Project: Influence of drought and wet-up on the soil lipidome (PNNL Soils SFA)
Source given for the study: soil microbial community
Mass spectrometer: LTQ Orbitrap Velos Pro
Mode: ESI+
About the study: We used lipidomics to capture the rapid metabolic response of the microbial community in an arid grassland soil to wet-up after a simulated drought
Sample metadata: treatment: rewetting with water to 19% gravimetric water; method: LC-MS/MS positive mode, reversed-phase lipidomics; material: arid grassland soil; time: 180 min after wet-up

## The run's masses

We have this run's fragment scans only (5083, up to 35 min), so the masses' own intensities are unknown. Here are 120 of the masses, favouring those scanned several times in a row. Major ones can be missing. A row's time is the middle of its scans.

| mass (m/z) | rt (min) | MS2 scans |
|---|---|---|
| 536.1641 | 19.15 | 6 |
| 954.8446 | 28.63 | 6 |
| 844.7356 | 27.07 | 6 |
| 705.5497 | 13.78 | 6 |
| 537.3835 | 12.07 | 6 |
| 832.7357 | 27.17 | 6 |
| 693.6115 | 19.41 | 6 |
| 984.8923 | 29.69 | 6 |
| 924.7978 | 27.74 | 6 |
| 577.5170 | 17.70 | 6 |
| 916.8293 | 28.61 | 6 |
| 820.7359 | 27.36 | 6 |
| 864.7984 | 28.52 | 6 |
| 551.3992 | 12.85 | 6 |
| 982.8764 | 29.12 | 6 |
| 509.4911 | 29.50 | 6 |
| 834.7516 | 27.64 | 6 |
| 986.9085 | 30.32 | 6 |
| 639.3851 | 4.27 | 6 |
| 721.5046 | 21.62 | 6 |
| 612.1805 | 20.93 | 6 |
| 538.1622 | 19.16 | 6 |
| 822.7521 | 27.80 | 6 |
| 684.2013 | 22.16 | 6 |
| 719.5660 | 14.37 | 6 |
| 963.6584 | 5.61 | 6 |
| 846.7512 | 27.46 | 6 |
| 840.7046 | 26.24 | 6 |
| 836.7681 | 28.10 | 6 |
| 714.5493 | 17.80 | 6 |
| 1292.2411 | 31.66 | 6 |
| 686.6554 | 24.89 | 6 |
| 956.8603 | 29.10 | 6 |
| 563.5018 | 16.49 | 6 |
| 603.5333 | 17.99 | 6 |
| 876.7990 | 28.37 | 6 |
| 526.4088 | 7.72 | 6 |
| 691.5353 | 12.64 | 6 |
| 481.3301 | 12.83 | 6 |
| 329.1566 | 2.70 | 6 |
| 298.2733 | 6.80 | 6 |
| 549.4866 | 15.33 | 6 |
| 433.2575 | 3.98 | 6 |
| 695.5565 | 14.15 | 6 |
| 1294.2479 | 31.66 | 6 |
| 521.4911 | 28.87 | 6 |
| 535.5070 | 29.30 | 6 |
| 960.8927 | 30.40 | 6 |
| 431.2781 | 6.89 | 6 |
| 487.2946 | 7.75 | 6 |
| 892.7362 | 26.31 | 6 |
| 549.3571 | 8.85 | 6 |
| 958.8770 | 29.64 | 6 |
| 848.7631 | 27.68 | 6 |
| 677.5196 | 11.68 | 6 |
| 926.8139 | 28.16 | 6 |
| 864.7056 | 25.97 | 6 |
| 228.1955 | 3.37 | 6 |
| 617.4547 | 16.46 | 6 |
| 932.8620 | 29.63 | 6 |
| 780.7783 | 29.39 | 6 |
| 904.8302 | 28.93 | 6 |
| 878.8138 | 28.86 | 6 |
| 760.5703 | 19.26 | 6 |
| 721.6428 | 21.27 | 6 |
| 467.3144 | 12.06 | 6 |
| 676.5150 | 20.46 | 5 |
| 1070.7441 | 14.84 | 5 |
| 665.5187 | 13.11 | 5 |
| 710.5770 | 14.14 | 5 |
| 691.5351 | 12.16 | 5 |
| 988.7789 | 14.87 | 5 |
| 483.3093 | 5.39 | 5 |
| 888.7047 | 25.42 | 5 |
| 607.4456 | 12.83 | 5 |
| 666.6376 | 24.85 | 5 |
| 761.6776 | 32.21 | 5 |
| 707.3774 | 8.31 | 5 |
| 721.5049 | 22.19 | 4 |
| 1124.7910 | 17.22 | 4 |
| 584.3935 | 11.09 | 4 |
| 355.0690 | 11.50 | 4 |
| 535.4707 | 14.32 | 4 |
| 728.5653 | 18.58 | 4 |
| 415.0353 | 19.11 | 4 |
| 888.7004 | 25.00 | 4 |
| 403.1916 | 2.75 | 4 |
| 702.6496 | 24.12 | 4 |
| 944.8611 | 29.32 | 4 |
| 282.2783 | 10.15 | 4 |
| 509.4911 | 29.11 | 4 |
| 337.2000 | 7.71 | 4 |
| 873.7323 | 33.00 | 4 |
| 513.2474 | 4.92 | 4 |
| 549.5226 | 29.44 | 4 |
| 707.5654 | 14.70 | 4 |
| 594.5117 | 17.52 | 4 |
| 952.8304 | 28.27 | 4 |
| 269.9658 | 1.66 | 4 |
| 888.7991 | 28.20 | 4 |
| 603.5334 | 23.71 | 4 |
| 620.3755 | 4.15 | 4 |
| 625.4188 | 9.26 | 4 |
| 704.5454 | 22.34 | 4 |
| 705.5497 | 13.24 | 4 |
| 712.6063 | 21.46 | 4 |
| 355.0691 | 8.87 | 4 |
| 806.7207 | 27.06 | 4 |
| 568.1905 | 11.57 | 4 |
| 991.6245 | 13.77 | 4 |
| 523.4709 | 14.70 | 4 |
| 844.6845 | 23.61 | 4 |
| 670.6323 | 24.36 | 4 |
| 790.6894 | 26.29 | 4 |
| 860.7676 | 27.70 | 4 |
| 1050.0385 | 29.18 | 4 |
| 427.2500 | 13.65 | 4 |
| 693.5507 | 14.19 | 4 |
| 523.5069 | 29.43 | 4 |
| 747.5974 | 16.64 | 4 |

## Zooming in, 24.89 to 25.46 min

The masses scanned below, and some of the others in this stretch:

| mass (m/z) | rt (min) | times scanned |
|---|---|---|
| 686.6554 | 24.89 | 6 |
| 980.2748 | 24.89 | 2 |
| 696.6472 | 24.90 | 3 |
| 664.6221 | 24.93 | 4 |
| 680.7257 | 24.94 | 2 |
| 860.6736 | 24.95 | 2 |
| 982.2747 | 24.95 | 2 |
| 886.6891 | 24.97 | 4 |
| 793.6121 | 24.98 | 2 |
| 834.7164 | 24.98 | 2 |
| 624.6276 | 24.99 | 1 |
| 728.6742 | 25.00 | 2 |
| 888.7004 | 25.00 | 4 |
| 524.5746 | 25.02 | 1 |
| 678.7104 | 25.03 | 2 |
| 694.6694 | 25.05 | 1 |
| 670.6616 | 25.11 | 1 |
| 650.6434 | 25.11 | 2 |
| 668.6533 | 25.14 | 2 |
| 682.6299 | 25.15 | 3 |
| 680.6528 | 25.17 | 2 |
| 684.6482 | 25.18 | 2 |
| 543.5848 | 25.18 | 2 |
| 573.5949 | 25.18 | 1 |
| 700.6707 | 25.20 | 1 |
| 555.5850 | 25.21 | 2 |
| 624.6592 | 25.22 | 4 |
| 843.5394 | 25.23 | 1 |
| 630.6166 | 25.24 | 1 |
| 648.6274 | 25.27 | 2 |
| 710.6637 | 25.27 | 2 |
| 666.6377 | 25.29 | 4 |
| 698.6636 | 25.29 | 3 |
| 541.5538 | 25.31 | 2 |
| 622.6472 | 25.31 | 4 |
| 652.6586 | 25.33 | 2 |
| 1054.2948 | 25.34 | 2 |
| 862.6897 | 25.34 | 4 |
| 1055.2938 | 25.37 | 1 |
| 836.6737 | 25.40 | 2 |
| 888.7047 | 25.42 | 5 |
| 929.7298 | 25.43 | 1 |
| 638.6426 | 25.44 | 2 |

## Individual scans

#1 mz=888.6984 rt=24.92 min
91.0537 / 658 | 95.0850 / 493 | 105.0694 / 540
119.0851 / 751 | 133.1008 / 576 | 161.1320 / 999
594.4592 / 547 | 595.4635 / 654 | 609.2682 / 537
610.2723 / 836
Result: Ion C57H94NO6+, likely [M+NH4]+ of C57H90O6; structure open. Likely class: Glycerolipids.
Peak formulas, by exact mass: 91.0537 = C7H7+; 95.0850 = C7H11+; 105.0694 = C8H9+; 119.0851 = C9H11+; 133.1008 = C10H13+; 161.1320 = C12H17+

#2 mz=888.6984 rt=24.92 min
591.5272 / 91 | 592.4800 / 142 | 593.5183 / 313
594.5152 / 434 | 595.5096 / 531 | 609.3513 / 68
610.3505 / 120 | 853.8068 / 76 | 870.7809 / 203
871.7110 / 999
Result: Best ion formula, uncertain: C57H92NO6+. What was isolated is the M+2 isotope of that ion.

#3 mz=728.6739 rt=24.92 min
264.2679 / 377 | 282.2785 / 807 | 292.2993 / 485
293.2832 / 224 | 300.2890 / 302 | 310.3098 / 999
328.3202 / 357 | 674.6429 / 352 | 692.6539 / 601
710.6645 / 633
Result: A weak lead: Cer 44:0;O5, C44H89NO6, [M+H]+.
Peak formulas, by exact mass: 264.2679 = C18H34N+; 282.2785 = C18H36NO+; 292.2993 = C20H38N+; 293.2832 = C20H37O+; 300.2890 = C18H38NO2+; 310.3098 = C20H40NO+; 328.3202 = C20H42NO2+; 674.6429 = C44H84NO3+; 692.6539 = C44H86NO4+; 710.6645 = C44H88NO5+

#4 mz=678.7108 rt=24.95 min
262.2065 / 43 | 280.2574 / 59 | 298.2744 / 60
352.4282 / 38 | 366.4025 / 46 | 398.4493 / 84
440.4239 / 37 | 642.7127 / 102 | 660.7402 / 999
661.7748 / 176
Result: Reads as inorganic or metal-containing ion. This scan alone may not settle the call.

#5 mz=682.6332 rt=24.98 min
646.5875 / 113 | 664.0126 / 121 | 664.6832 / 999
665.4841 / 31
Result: Best ion formula, uncertain: C42H84NO5+. Much of the strong signal is not assigned to this ion.

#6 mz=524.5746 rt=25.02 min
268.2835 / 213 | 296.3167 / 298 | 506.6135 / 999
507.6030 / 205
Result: Reads as inorganic or metal-containing ion.

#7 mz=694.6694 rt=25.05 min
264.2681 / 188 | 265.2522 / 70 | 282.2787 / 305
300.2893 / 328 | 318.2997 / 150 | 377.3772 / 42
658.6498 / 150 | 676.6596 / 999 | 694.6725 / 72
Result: Ion C44H88NO4+, likely [M+H]+ of C44H87NO4; structure open. Likely class: Sphingolipids.
Peak formulas, by exact mass: 264.2681 = C18H34N+; 265.2522 = C18H33O+; 282.2787 = C18H36NO+; 300.2893 = C18H38NO2+; 318.2997 = C18H40NO3+; 377.3772 = C26H49O+; 658.6498 = C44H84NO2+; 676.6596 = C44H86NO3+; 694.6725 = precursor

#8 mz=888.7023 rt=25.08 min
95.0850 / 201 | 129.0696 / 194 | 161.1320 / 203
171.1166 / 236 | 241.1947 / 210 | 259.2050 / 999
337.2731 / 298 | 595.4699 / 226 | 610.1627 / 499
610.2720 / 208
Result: Ion C57H94NO6+, likely [M+NH4]+ of C57H90O6; structure open. Likely class: Glycerolipids.
Peak formulas, by exact mass: 95.0850 = C7H11+; 129.0696 = C10H9+; 161.1320 = C12H17+; 171.1166 = C13H15+; 241.1947 = C18H25+; 259.2050 = C18H27O+; 337.2731 = C21H37O3+; 595.4699 = C39H63O4+

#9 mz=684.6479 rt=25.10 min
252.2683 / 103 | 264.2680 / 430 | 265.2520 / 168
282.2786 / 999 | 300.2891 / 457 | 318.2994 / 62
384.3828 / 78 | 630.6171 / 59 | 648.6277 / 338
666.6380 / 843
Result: Ion C42H86NO5+, likely [M+H]+ of C42H85NO5; structure open.
Peak formulas, by exact mass: 252.2683 = C17H34N+; 264.2680 = C18H34N+; 265.2520 = C18H33O+; 282.2786 = C18H36NO+; 300.2891 = C18H38NO2+; 318.2994 = C18H40NO3+; 384.3828 = C24H50NO2+; 630.6171 = C42H80NO2+; 648.6277 = C42H82NO3+; 666.6380 = C42H84NO4+

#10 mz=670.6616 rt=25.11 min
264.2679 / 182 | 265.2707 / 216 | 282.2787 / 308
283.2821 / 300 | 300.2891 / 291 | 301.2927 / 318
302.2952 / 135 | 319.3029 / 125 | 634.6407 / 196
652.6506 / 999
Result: Best ion formula, uncertain: C42H86NO4+. What was isolated is the M+2 isotope of that ion.

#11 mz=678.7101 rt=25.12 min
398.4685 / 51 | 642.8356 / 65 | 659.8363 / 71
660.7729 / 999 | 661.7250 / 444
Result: Reads as inorganic or metal-containing ion. This scan alone may not settle the call.

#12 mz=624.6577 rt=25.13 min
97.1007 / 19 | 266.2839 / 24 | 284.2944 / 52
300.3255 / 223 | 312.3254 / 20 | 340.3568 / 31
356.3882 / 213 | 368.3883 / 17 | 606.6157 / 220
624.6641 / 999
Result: Low-mass fragments fit 97.1007 C7H13+.

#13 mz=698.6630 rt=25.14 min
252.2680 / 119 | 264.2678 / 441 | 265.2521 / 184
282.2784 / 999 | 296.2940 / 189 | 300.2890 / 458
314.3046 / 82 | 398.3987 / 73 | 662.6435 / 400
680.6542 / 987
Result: Ion C43H88NO5+, likely [M+H]+ of C43H87NO5; structure open.
Peak formulas, by exact mass: 252.2680 = C17H34N+; 264.2678 = C18H34N+; 265.2521 = C18H33O+; 282.2784 = C18H36NO+; 296.2940 = C19H38NO+; 300.2890 = C18H38NO2+; 314.3046 = C19H40NO2+; 398.3987 = C25H52NO2+; 662.6435 = C43H84NO3+; 680.6542 = C43H86NO4+

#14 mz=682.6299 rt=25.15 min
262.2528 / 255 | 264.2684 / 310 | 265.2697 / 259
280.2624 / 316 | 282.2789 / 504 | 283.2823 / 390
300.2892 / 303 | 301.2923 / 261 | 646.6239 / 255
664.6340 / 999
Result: Best ion formula, uncertain: C42H84NO5+. This scan alone may not settle the call.

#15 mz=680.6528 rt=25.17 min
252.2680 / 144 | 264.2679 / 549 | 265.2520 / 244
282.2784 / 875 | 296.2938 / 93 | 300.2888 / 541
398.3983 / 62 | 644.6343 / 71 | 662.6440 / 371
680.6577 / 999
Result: Composition C43H86NO4+; not identified further.
Peak formulas, by exact mass: 252.2680 = C17H34N+; 264.2679 = C18H34N+; 265.2520 = C18H33O+; 282.2784 = C18H36NO+; 296.2938 = C19H38NO+; 300.2888 = C18H38NO2+; 398.3983 = C25H52NO2+; 644.6343 = C43H82NO2+; 662.6440 = C43H84NO3+; 680.6577 = precursor

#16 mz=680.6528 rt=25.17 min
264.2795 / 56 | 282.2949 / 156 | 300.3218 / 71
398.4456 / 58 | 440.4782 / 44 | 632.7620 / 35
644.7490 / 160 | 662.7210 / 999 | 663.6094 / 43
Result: Composition C43H86NO4+; not identified further. This scan alone may not settle the call. Much of the strong signal is not assigned to this ion.

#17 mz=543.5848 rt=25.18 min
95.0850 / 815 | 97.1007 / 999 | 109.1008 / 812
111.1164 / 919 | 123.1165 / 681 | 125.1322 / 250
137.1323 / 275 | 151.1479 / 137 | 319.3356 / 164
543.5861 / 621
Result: Best ion formula, uncertain: C39H75+.
Peak formulas, by exact mass: 95.0850 = C7H11+; 97.1007 = C7H13+; 109.1008 = C8H13+; 111.1164 = C8H15+; 123.1165 = C9H15+; 125.1322 = C9H17+; 137.1323 = C10H17+; 151.1479 = C11H19+; 319.3356 = C23H43+; 543.5861 = precursor

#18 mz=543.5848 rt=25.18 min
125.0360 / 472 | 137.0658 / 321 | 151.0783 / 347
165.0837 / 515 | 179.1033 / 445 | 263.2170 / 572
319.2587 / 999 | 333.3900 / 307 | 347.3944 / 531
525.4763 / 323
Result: Best ion formula, uncertain: C39H75+. This scan alone may not settle the call. Much of the strong signal is not assigned to this ion.

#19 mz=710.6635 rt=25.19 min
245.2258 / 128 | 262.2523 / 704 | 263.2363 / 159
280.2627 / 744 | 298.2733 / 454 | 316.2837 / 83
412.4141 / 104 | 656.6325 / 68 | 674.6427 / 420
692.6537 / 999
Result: Ion C44H88NO5+, likely [M+H]+ of C44H87NO5; structure open. Likely class: Sphingolipids.
Peak formulas, by exact mass: 245.2258 = C18H29+; 262.2523 = C18H32N+; 263.2363 = C18H31O+; 280.2627 = C18H34NO+; 298.2733 = C18H36NO2+; 316.2837 = C18H38NO3+; 412.4141 = C26H54NO2+; 656.6325 = C44H82NO2+; 674.6427 = C44H84NO3+; 692.6537 = C44H86NO4+

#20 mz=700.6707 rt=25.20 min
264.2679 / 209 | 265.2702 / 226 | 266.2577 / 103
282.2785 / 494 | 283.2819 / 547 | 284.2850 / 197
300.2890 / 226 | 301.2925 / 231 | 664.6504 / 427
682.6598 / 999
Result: Best ion formula, uncertain: C43H88NO5+. What was isolated is the M+2 isotope of that ion.

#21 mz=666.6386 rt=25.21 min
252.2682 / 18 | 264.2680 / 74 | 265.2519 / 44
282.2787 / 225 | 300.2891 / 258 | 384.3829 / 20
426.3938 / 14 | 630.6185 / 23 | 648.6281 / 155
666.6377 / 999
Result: C42H83NO4, seen as [M+H]+: Cer 42:1;O3.
Peak formulas, by exact mass: 252.2682 = C17H34N+; 264.2680 = C18H34N+; 265.2519 = C18H33O+; 282.2787 = C18H36NO+; 300.2891 = C18H38NO2+; 630.6185 = C42H80NO2+; 648.6281 = C42H82NO3+; 666.6377 = precursor

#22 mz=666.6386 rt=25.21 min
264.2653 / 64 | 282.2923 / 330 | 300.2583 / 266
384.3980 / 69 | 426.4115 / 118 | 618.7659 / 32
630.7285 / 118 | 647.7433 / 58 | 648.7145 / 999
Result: Best ion formula, uncertain: C42H84NO4+. Much of the strong signal is not assigned to this ion.

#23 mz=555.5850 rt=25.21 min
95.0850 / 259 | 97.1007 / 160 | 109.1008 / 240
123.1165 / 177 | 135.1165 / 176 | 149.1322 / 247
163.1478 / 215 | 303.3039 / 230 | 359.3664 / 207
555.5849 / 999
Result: Composition C40H75+; not identified further.
Peak formulas, by exact mass: 95.0850 = C7H11+; 97.1007 = C7H13+; 109.1008 = C8H13+; 123.1165 = C9H15+; 135.1165 = C10H15+; 149.1322 = C11H17+; 163.1478 = C12H19+; 303.3039 = C22H39+; 359.3664 = C26H47+; 555.5849 = precursor

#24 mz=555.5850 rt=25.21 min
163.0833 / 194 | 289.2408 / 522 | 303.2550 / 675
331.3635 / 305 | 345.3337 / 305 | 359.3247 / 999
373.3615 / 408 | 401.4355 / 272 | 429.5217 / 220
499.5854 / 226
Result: Composition C40H75+; not identified further. This scan alone may not settle the call. Much of the strong signal is not assigned to this ion.

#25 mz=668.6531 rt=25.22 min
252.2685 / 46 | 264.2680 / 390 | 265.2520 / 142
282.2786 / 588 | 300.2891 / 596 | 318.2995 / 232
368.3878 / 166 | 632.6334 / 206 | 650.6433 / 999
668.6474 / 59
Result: Likely the lipid Cer 42:0;O3 (C42H85NO4, [M+H]+).
Peak formulas, by exact mass: 252.2685 = C17H34N+; 264.2680 = C18H34N+; 265.2520 = C18H33O+; 282.2786 = C18H36NO+; 300.2891 = C18H38NO2+; 318.2995 = C18H40NO3+; 368.3878 = C24H50NO+; 632.6334 = C42H82NO2+; 650.6433 = C42H84NO3+; 668.6474 = precursor

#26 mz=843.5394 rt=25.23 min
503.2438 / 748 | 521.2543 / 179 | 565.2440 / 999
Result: Best ion formula, uncertain: C53H71N4O5+.
Peak formulas, by exact mass: 503.2438 = C32H31N4O2+; 521.2543 = C32H33N4O3+; 565.2440 = C33H33N4O5+

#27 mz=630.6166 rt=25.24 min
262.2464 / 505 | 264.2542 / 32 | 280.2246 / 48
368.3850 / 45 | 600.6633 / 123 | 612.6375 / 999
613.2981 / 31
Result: Best ion formula, uncertain: C42H80NO2+. This scan alone may not settle the call. Much of the strong signal is not assigned to this ion.

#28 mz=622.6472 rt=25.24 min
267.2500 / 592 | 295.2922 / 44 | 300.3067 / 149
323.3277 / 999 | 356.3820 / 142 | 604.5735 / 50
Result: Best ion formula, uncertain: C41H84NO2+. This scan alone may not settle the call.

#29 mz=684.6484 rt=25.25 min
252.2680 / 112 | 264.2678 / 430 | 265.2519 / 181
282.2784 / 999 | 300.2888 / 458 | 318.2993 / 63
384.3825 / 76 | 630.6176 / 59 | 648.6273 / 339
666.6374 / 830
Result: Ion C42H86NO5+, likely [M+H]+ of C42H85NO5; structure open.
Peak formulas, by exact mass: 252.2680 = C17H34N+; 264.2678 = C18H34N+; 265.2519 = C18H33O+; 282.2784 = C18H36NO+; 300.2888 = C18H38NO2+; 318.2993 = C18H40NO3+; 384.3825 = C24H50NO2+; 630.6176 = C42H80NO2+; 648.6273 = C42H82NO3+; 666.6374 = C42H84NO4+

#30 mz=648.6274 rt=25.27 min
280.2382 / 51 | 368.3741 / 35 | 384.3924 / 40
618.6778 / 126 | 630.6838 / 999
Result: Elutes with scan 21, and the two masses fit one molecule, C42H83NO4, as [M+H]+ there and [M+H-H2O]+ here. The ion is then C42H82NO3+.

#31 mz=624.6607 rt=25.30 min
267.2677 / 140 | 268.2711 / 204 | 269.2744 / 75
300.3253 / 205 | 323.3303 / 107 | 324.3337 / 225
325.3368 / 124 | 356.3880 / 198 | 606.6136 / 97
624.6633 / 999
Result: Best ion formula, uncertain: C41H86NO2+. This scan alone may not settle the call.

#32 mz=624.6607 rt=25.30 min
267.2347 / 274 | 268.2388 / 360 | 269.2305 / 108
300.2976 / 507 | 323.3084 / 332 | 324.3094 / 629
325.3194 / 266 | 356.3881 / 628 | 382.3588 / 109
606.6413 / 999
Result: Best ion formula, uncertain: C41H86NO2+. This scan alone may not settle the call.

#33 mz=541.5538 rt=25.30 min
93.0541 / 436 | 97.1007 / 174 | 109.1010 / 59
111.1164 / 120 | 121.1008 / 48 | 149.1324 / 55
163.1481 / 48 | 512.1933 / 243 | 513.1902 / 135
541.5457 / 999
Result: Low-mass fragments fit 163.1481 C12H19+, 149.1324 C11H17+, 121.1008 C9H13+, 111.1164 C8H15+, 109.1010 C8H13+, 97.1007 C7H13+, 93.0541 C3H9O3+.

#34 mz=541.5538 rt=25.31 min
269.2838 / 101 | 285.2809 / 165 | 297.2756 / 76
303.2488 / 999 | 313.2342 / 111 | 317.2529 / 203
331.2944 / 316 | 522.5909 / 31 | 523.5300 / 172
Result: Best ion formula, uncertain: C35H73O3+. This scan alone may not settle the call. Much of the strong signal is not assigned to this ion.

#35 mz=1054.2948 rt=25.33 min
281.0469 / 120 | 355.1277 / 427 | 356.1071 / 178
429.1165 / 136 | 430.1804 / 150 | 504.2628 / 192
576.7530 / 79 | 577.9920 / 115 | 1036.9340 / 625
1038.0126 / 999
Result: Reads as siloxane background ion. This scan alone may not settle the call.

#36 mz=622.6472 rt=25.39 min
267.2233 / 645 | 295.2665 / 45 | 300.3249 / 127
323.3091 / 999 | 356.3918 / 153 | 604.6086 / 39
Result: Best ion formula, uncertain: C41H84NO2+. This scan alone may not settle the call. Much of the strong signal is not assigned to this ion.

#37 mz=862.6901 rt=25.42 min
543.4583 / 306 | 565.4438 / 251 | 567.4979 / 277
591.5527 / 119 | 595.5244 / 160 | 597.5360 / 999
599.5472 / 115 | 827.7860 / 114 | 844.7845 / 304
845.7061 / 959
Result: Best ion formula, uncertain: C55H92NO6+.
Peak formulas, by exact mass: 543.4583 = C32H63O6+; 565.4438 = C34H61O6+; 567.4979 = C35H67O5+; 595.5244 = C44H67+; 597.5360 = C44H69+

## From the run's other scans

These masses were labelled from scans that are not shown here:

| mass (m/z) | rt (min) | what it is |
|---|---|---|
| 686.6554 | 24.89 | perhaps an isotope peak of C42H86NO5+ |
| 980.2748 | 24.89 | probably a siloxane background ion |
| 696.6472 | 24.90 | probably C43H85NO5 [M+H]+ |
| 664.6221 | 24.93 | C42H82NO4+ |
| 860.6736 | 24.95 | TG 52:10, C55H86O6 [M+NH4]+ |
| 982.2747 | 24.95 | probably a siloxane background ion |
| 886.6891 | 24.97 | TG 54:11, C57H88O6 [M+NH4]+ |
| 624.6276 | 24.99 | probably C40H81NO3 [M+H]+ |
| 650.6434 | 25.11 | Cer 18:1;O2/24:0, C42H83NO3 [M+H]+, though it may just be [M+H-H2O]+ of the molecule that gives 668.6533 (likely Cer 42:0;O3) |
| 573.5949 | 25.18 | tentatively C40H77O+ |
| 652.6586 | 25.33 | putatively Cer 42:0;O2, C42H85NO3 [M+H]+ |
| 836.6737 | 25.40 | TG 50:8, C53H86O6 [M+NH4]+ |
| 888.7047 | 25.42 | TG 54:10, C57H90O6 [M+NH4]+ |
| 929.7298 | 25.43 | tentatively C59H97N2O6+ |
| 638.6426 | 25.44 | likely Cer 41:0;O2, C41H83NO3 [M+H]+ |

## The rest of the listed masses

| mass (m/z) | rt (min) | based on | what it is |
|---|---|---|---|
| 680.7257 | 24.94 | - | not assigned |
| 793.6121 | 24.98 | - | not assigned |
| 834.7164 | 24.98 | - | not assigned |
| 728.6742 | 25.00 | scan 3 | tentatively Cer 44:0;O5, C44H89NO6 [M+H]+ |
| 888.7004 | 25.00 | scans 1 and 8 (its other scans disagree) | probably C57H90O6 [M+NH4]+ |
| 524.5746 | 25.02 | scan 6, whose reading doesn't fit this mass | not assigned |
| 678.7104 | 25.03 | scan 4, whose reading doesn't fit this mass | not assigned |
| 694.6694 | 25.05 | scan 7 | probably C44H87NO4 [M+H]+ |
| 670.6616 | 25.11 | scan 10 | perhaps an isotope peak of C42H86NO4+ |
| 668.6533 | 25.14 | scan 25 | likely Cer 42:0;O3, C42H85NO4 [M+H]+ |
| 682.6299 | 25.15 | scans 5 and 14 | tentatively C42H84NO5+ (the spectrum may be mixed) |
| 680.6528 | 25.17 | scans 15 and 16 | C43H86NO4+ |
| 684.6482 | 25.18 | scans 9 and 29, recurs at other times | probably C42H85NO5 [M+H]+ (perhaps background, or a peak's tail) |
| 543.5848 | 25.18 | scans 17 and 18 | tentatively C39H75+ |
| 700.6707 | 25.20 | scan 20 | perhaps an isotope peak of C43H88NO5+ |
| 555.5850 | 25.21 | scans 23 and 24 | C40H75+ |
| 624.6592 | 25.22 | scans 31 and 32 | tentatively C41H86NO2+ |
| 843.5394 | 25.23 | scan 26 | tentatively C53H71N4O5+ |
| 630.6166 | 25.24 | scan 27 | tentatively C42H80NO2+ (the spectrum may be mixed) |
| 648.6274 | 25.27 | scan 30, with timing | probably [M+H-H2O]+ of the molecule that gives 666.6377 (putatively Cer 42:1;O3) |
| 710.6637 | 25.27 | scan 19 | probably C44H87NO5 [M+H]+ |
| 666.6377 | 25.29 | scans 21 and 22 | putatively Cer 42:1;O3, C42H83NO4 [M+H]+ |
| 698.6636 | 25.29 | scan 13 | probably C43H87NO5 [M+H]+ |
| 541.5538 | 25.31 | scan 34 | tentatively C35H73O3+ (the spectrum may be mixed) |
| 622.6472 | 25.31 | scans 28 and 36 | tentatively C41H84NO2+ |
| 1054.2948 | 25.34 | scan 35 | probably a siloxane background ion |
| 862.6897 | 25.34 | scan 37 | tentatively C55H92NO6+ |
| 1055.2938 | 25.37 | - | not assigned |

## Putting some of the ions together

- At 25.29 min, 2 masses probably come from one molecule, putatively Cer 42:1;O3 (C42H83NO4): 666.6377 [M+H]+ and 648.6274 [M+H-H2O]+.